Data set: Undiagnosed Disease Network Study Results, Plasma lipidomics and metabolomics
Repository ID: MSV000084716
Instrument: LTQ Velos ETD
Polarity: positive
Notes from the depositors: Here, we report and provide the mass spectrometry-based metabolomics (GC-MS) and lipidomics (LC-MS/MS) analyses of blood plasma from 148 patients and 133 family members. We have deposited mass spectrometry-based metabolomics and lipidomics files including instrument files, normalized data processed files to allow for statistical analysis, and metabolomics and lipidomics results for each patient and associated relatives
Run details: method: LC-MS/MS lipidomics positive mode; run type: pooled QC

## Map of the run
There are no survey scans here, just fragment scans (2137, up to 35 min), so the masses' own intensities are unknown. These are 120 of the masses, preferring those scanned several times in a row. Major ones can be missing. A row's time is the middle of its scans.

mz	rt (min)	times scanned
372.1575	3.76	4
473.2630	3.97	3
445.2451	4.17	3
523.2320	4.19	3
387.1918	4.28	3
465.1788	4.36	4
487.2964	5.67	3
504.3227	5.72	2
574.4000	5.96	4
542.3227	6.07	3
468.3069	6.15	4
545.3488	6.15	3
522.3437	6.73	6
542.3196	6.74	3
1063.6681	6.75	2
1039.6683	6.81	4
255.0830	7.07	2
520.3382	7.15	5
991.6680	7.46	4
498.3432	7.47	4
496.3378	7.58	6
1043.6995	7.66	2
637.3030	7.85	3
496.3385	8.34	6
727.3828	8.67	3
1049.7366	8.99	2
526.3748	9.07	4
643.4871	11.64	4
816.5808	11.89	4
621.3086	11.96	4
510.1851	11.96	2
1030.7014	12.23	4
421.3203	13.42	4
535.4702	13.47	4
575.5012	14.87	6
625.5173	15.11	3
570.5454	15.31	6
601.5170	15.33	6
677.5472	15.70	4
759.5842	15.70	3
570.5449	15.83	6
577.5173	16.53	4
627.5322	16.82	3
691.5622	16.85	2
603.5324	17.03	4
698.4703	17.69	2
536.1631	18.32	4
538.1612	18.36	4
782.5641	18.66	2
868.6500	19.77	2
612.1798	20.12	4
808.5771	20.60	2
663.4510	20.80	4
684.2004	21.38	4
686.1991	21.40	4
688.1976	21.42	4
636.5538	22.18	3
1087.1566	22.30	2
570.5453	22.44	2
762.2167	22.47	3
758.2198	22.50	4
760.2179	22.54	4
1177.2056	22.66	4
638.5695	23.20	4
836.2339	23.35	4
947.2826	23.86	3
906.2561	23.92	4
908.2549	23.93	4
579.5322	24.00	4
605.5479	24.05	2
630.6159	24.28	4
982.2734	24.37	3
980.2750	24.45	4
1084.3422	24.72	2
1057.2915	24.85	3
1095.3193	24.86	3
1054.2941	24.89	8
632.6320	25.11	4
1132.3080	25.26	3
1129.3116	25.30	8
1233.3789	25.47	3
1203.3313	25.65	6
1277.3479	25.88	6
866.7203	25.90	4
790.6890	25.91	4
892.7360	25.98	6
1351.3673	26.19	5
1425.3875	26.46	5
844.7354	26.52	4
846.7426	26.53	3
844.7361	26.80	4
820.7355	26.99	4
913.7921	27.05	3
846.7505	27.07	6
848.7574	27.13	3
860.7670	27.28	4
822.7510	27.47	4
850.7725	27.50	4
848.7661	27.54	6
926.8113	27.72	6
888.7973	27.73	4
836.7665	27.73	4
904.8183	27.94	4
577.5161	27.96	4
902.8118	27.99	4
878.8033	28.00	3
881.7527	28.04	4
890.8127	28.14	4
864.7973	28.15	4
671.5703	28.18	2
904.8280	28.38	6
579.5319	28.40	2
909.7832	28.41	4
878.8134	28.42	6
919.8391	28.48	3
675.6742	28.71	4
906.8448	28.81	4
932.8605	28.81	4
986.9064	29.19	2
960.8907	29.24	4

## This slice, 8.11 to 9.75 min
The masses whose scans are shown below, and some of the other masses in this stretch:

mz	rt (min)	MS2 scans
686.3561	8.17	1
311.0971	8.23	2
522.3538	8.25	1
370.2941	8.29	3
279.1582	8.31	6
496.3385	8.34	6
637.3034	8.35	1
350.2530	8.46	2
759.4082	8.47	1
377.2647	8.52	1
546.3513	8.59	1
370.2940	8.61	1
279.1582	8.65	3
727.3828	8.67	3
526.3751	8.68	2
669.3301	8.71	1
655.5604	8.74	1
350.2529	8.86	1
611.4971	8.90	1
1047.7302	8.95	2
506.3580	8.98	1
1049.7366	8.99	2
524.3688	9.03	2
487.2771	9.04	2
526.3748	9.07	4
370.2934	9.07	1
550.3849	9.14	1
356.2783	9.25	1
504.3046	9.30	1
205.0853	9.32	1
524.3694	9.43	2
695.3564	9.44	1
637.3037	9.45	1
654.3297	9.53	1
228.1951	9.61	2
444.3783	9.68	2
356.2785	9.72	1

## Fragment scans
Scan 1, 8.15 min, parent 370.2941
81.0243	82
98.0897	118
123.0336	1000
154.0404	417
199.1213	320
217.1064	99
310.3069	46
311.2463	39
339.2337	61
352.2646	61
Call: Ion formula probably C21H40NO4+. This scan alone may not settle the call.

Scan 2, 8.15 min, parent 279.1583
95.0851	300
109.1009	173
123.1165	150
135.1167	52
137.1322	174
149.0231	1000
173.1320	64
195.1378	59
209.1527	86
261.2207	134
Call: C16H23O4+; most likely C16H22O4 as [M+H]+. No structure assigned. Class: Benzene and substituted derivatives.
Assigned peaks: 95.0851: C7H11+ | 109.1009: C8H13+ | 123.1165: C9H15+ | 135.1167: C10H15+ | 137.1322: C10H17+ | 149.0231: C8H5O3+ | 173.1320: C13H17+ | 195.1378: C12H19O2+ (loss of C4H4O2) | 209.1527: C13H21O2+ (loss of C3H2O2)

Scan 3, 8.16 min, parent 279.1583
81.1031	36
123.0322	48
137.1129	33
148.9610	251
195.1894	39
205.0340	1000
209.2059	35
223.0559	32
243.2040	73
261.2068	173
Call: Ion formula C16H23O4+; adduct and structure open. This scan alone may not settle the call. Some main peaks are unassigned, so the spectrum may be mixed.

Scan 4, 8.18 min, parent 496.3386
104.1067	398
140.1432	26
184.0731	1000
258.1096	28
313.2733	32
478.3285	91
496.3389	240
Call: Lipid: LPC 16:0 (C24H50NO7P, [M+H]+).
Assigned peaks: 104.1067: C5H14NO+ | 184.0731: C5H15NO4P+ | 478.3285: C24H49NO6P+ (loss of H2O) | 496.3389: C24H51NO7P+ precursor

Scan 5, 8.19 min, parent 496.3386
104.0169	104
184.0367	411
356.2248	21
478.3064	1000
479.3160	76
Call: Ion formula C24H51NO7P+; adduct and structure open. Class: Glycerophospholipids. This scan alone may not settle the call.
Assigned peaks: 184.0367: C4H11NO5P+

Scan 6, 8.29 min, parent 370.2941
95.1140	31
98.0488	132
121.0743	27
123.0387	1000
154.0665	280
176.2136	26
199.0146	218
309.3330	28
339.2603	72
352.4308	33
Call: Ion formula probably C21H40NO4+. Some main peaks are unassigned, so the spectrum may be mixed.

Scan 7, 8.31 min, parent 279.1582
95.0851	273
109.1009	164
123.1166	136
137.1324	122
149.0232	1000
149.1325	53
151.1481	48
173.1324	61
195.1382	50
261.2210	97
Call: C16H23O4+; most likely C16H22O4 as [M+H]+. No structure assigned. Class: Benzene and substituted derivatives.
Assigned peaks: 95.0851: C7H11+ | 109.1009: C8H13+ | 123.1166: C9H15+ | 137.1324: C10H17+ | 149.0232: C8H5O3+ | 149.1325: C11H17+ | 151.1481: C11H19+ | 173.1324: C13H17+ | 195.1382: C12H19O2+ (loss of C4H4O2)

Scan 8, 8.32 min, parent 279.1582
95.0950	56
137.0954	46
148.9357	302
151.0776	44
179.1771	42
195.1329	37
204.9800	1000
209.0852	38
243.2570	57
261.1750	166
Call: Ion formula C16H23O4+; adduct and structure open. This scan alone may not settle the call. Some main peaks are unassigned, so the spectrum may be mixed.

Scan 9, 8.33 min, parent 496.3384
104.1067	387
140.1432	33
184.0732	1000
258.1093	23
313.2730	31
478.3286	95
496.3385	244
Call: [M+H]+ of LPC 16:0, C24H50NO7P (rule-based lipid annotation).
Assigned peaks: 104.1067: C5H14NO+ | 184.0732: C5H15NO4P+ | 478.3286: C24H49NO6P+ (loss of H2O) | 496.3385: C24H51NO7P+ precursor

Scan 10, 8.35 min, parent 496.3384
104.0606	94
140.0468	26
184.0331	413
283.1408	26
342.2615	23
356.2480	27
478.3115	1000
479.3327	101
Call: Ion formula C24H51NO7P+; adduct and structure open. This scan alone may not settle the call. Some main peaks are unassigned, so the spectrum may be mixed.

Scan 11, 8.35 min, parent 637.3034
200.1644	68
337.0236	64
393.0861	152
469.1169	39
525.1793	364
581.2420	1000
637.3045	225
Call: Neutral losses: C4H8 to 581.2420. Tentative formulas, best first: C28H46N4NaO11+ 0.09.

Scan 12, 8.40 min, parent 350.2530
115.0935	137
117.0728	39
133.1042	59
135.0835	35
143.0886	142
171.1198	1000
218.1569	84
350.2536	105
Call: Tentative formulas, best first: C18H40NOS2+ 0.19.

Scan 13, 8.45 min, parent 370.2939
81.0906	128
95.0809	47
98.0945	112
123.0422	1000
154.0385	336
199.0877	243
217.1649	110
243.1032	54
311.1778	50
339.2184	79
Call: Ion formula probably C21H40NO4+. Some main peaks are unassigned, so the spectrum may be mixed.

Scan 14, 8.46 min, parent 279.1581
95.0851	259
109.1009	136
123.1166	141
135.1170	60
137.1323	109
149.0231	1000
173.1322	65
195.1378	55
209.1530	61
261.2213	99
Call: C16H23O4+; most likely C16H22O4 as [M+H]+. No structure assigned. Class: Benzene and substituted derivatives.
Assigned peaks: 95.0851: C7H11+ | 109.1009: C8H13+ | 123.1166: C9H15+ | 135.1170: C10H15+ | 137.1323: C10H17+ | 149.0231: C8H5O3+ | 173.1322: C13H17+ | 195.1378: C12H19O2+ (loss of C4H4O2) | 209.1530: C13H21O2+ (loss of C3H2O2)

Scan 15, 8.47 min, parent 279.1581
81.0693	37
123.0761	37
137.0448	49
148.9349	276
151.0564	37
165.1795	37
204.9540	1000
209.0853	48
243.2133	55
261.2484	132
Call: Ion formula C16H23O4+; adduct and structure open. This scan alone may not settle the call. Some main peaks are unassigned, so the spectrum may be mixed.

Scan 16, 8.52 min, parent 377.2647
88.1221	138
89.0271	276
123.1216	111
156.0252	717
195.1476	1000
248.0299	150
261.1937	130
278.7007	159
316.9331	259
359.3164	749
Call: Ion formula probably C21H38NaO4+. Another ion of the same compound would help confirm this.

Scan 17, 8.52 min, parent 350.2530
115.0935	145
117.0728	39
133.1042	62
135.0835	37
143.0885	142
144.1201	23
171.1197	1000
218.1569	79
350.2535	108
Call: Tentative formulas, best first: C18H40NOS2+ 0.15.

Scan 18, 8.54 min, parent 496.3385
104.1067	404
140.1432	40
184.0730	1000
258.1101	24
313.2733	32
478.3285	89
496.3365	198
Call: Fragments are those of a lysophosphatidylcholine. Mass fits LPC 16:0, C24H50NO7P, as [M+H]+.
Assigned peaks: 104.1067: C5H14NO+ | 184.0730: C5H15NO4P+ | 478.3285: C24H49NO6P+ (loss of H2O) | 496.3365: C24H51NO7P+ precursor

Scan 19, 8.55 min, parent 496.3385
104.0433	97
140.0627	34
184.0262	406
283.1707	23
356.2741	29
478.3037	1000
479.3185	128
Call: Ion formula C24H51NO7P+; adduct and structure open. Class: Glycerophospholipids. This scan alone may not settle the call.

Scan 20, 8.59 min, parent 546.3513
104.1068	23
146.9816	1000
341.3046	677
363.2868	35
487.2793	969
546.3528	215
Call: Probably LPC 18:0, C26H54NO7P, as [M+Na]+.
Assigned peaks: 146.9816: C2H5NaO4P+ | 341.3046: C21H41O3+ | 487.2793: C23H45NaO7P+ (loss of C3H9N) | 546.3528: C26H54NNaO7P+ precursor

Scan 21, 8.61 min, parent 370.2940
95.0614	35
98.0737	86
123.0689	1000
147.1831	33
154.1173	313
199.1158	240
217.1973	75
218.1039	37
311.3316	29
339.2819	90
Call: Ion formula probably C21H40NO4+. This scan alone may not settle the call.

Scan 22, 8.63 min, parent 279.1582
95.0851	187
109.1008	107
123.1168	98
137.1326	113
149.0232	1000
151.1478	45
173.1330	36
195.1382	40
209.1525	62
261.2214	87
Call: C16H23O4+; most likely C16H22O4 as [M+H]+. No structure assigned. Class: Benzene and substituted derivatives.
Assigned peaks: 95.0851: C7H11+ | 109.1008: C8H13+ | 123.1168: C9H15+ | 137.1326: C10H17+ | 149.0232: C8H5O3+ | 151.1478: C11H19+ | 195.1382: C12H19O2+ (loss of C4H4O2) | 209.1525: C13H21O2+ (loss of C3H2O2)

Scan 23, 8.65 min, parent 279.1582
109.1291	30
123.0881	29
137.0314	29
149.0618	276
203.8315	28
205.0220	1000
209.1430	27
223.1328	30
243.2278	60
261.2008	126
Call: Ion formula C16H23O4+; adduct and structure open. This scan alone may not settle the call. Some main peaks are unassigned, so the spectrum may be mixed.

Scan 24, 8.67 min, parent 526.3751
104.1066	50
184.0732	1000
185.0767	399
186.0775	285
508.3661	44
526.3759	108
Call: Ion formula C26H55NO7P+; adduct and structure open. Class: Glycerophospholipids. What was isolated is the M+2 isotope of that ion.

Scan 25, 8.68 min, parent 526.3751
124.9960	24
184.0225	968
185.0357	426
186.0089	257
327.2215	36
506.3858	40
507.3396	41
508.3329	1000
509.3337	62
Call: Ion formula probably C26H55NO7P+. What was isolated is the M+2 isotope of that ion.

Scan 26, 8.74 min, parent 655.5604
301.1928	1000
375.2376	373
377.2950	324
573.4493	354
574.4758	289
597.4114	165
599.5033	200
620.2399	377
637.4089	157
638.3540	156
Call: Ion formula probably C38H75N2O6+. This scan alone may not settle the call.

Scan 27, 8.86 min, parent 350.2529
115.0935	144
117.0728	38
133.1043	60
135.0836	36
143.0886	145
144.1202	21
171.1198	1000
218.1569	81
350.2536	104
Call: Tentative formulas, best first: C18H40NOS2+ 0.14.

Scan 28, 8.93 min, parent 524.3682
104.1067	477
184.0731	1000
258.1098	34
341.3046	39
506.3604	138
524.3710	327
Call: Fragments are those of a lysophosphatidylcholine. Mass fits LPC 18:0, C26H54NO7P, as [M+H]+. The spectrum gives chain length, not branching or attachment site.
Assigned peaks: 104.1067: C5H14NO+ | 184.0731: C5H15NO4P+ | 506.3604: C26H53NO6P+ (loss of H2O) | 524.3710: C26H55NO7P+ precursor

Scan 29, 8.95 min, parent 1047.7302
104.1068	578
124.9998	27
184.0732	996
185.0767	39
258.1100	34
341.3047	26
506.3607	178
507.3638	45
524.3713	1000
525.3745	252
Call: Appears at about the same time as scan 28, and together they fit one molecule, C26H54NO7P, as [M+H]+ there and [2M+H]+ here. That would make the ion C52H109N2O14P2+.
Assigned peaks: 104.1068: C5H14NO+ | 184.0732: C5H15NO4P+

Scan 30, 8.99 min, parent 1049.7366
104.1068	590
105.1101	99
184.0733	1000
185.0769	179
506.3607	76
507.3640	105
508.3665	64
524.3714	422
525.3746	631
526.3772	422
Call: Ion formula C52H109N2O14P2+; adduct and structure open. What was isolated is the M+2 isotope of that ion.

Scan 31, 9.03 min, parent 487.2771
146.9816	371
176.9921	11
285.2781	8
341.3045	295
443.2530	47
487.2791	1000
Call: C23H45NaO7P+; most likely C23H45O7P as [M+Na]+. No structure assigned. Class: Glycerophospholipids.
Assigned peaks: 146.9816: C2H5NaO4P+ | 341.3045: C21H41O3+ | 487.2791: C23H45NaO7P+ precursor
Candidates for C23H45O7P [M+Na]+, with the chance of each: CCCCCCCCCCCCCCCCCC(=O)OCC(O)COP1(=O)OCCO1 (in silico) 0.19 | none of these 0.81

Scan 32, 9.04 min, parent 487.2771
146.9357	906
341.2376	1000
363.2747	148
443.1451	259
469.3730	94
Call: Ion formula probably C23H45NaO7P+. This scan alone may not settle the call.

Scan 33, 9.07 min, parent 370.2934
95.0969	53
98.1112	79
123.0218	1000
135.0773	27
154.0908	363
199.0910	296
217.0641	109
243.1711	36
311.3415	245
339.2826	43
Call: Ion formula probably C21H40NO4+. This scan alone may not settle the call.

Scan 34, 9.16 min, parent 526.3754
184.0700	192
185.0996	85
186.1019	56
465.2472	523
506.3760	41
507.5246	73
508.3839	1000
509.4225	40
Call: Ion formula C26H55NO7P+; adduct and structure open. What was isolated is the M+2 isotope of that ion.

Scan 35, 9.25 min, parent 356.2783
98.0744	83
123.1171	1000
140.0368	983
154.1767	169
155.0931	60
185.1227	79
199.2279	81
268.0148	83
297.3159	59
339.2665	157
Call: Ion formula probably C20H38NO4+.

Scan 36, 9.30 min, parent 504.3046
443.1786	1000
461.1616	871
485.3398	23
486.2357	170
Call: Ion formula C23H48NNaO7P+; adduct and structure open. This scan alone may not settle the call. Some main peaks are unassigned, so the spectrum may be mixed.

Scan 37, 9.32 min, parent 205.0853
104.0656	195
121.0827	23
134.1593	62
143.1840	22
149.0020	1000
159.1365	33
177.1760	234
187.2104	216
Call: Ion formula probably C12H13O3+. This scan alone may not settle the call. Some main peaks are unassigned, so the spectrum may be mixed.

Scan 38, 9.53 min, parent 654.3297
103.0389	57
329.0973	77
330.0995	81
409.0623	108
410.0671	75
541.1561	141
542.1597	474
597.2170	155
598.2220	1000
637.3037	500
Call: Neutral losses: NH3 to 637.3037. Small ions: 103.0389 C4H7O3+.

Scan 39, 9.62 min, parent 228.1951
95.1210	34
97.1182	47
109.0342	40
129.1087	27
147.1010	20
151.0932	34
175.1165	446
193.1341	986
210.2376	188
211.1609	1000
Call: Ion formula probably C13H26NO2+. This scan alone may not settle the call. Some main peaks are unassigned, so the spectrum may be mixed.

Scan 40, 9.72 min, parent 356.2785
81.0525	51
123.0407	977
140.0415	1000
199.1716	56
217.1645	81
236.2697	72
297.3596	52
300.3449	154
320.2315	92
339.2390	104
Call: Ion formula probably C20H38NO4+. Some main peaks are unassigned, so the spectrum may be mixed.

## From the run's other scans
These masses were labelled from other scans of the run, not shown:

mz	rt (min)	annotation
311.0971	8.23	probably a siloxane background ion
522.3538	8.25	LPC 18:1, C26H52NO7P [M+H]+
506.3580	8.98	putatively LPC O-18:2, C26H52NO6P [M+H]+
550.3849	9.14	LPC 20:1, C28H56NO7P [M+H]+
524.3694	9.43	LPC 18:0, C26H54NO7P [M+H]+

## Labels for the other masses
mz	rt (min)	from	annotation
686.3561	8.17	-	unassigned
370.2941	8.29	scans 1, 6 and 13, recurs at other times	tentatively C21H40NO4+ (perhaps background, or a peak's tail)
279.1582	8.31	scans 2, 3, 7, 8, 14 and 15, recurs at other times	probably C16H22O4 [M+H]+ (perhaps background, or a peak's tail)
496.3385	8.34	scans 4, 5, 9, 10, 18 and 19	LPC 16:0, C24H50NO7P [M+H]+
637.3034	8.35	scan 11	unassigned
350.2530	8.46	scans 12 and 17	unassigned
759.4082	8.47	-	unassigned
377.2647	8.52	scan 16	tentatively C21H38NaO4+
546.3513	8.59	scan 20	likely LPC 18:0, C26H54NO7P [M+Na]+
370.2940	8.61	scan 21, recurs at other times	tentatively C21H40NO4+ (perhaps background, or a peak's tail)
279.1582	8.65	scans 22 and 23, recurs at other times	probably C16H22O4 [M+H]+ (perhaps background, or a peak's tail)
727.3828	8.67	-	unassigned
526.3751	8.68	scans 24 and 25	perhaps an isotope peak of C26H55NO7P+
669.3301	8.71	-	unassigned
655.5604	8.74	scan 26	tentatively C38H75N2O6+
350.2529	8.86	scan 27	unassigned
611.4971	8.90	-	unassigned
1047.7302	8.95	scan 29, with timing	probably [2M+H]+ of the molecule that gives 524.3688 (LPC 18:0)
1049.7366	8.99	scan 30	perhaps an isotope peak of C52H109N2O14P2+
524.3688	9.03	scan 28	LPC 18:0, C26H54NO7P [M+H]+
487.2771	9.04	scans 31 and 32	probably C23H45O7P [M+Na]+
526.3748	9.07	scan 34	perhaps an isotope peak of C26H55NO7P+
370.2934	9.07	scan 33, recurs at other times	tentatively C21H40NO4+ (perhaps background, or a peak's tail)
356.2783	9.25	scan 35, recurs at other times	tentatively C20H38NO4+ (perhaps background, or a peak's tail)
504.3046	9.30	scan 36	probably C23H48NNaO7P+ (the spectrum may be mixed)
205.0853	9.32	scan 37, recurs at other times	tentatively C12H13O3+ (the spectrum may be mixed) (perhaps background, or a peak's tail)
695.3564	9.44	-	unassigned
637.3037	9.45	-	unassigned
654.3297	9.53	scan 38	unassigned
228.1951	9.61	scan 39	tentatively C13H26NO2+ (the spectrum may be mixed)
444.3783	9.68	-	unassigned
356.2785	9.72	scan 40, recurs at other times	tentatively C20H38NO4+ (the spectrum may be mixed) (perhaps background, or a peak's tail)

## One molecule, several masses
- At 9.03 min, 2 masses probably come from one molecule, LPC 18:0 (C26H54NO7P): 524.3688 [M+H]+ and 1047.7302 [2M+H]+.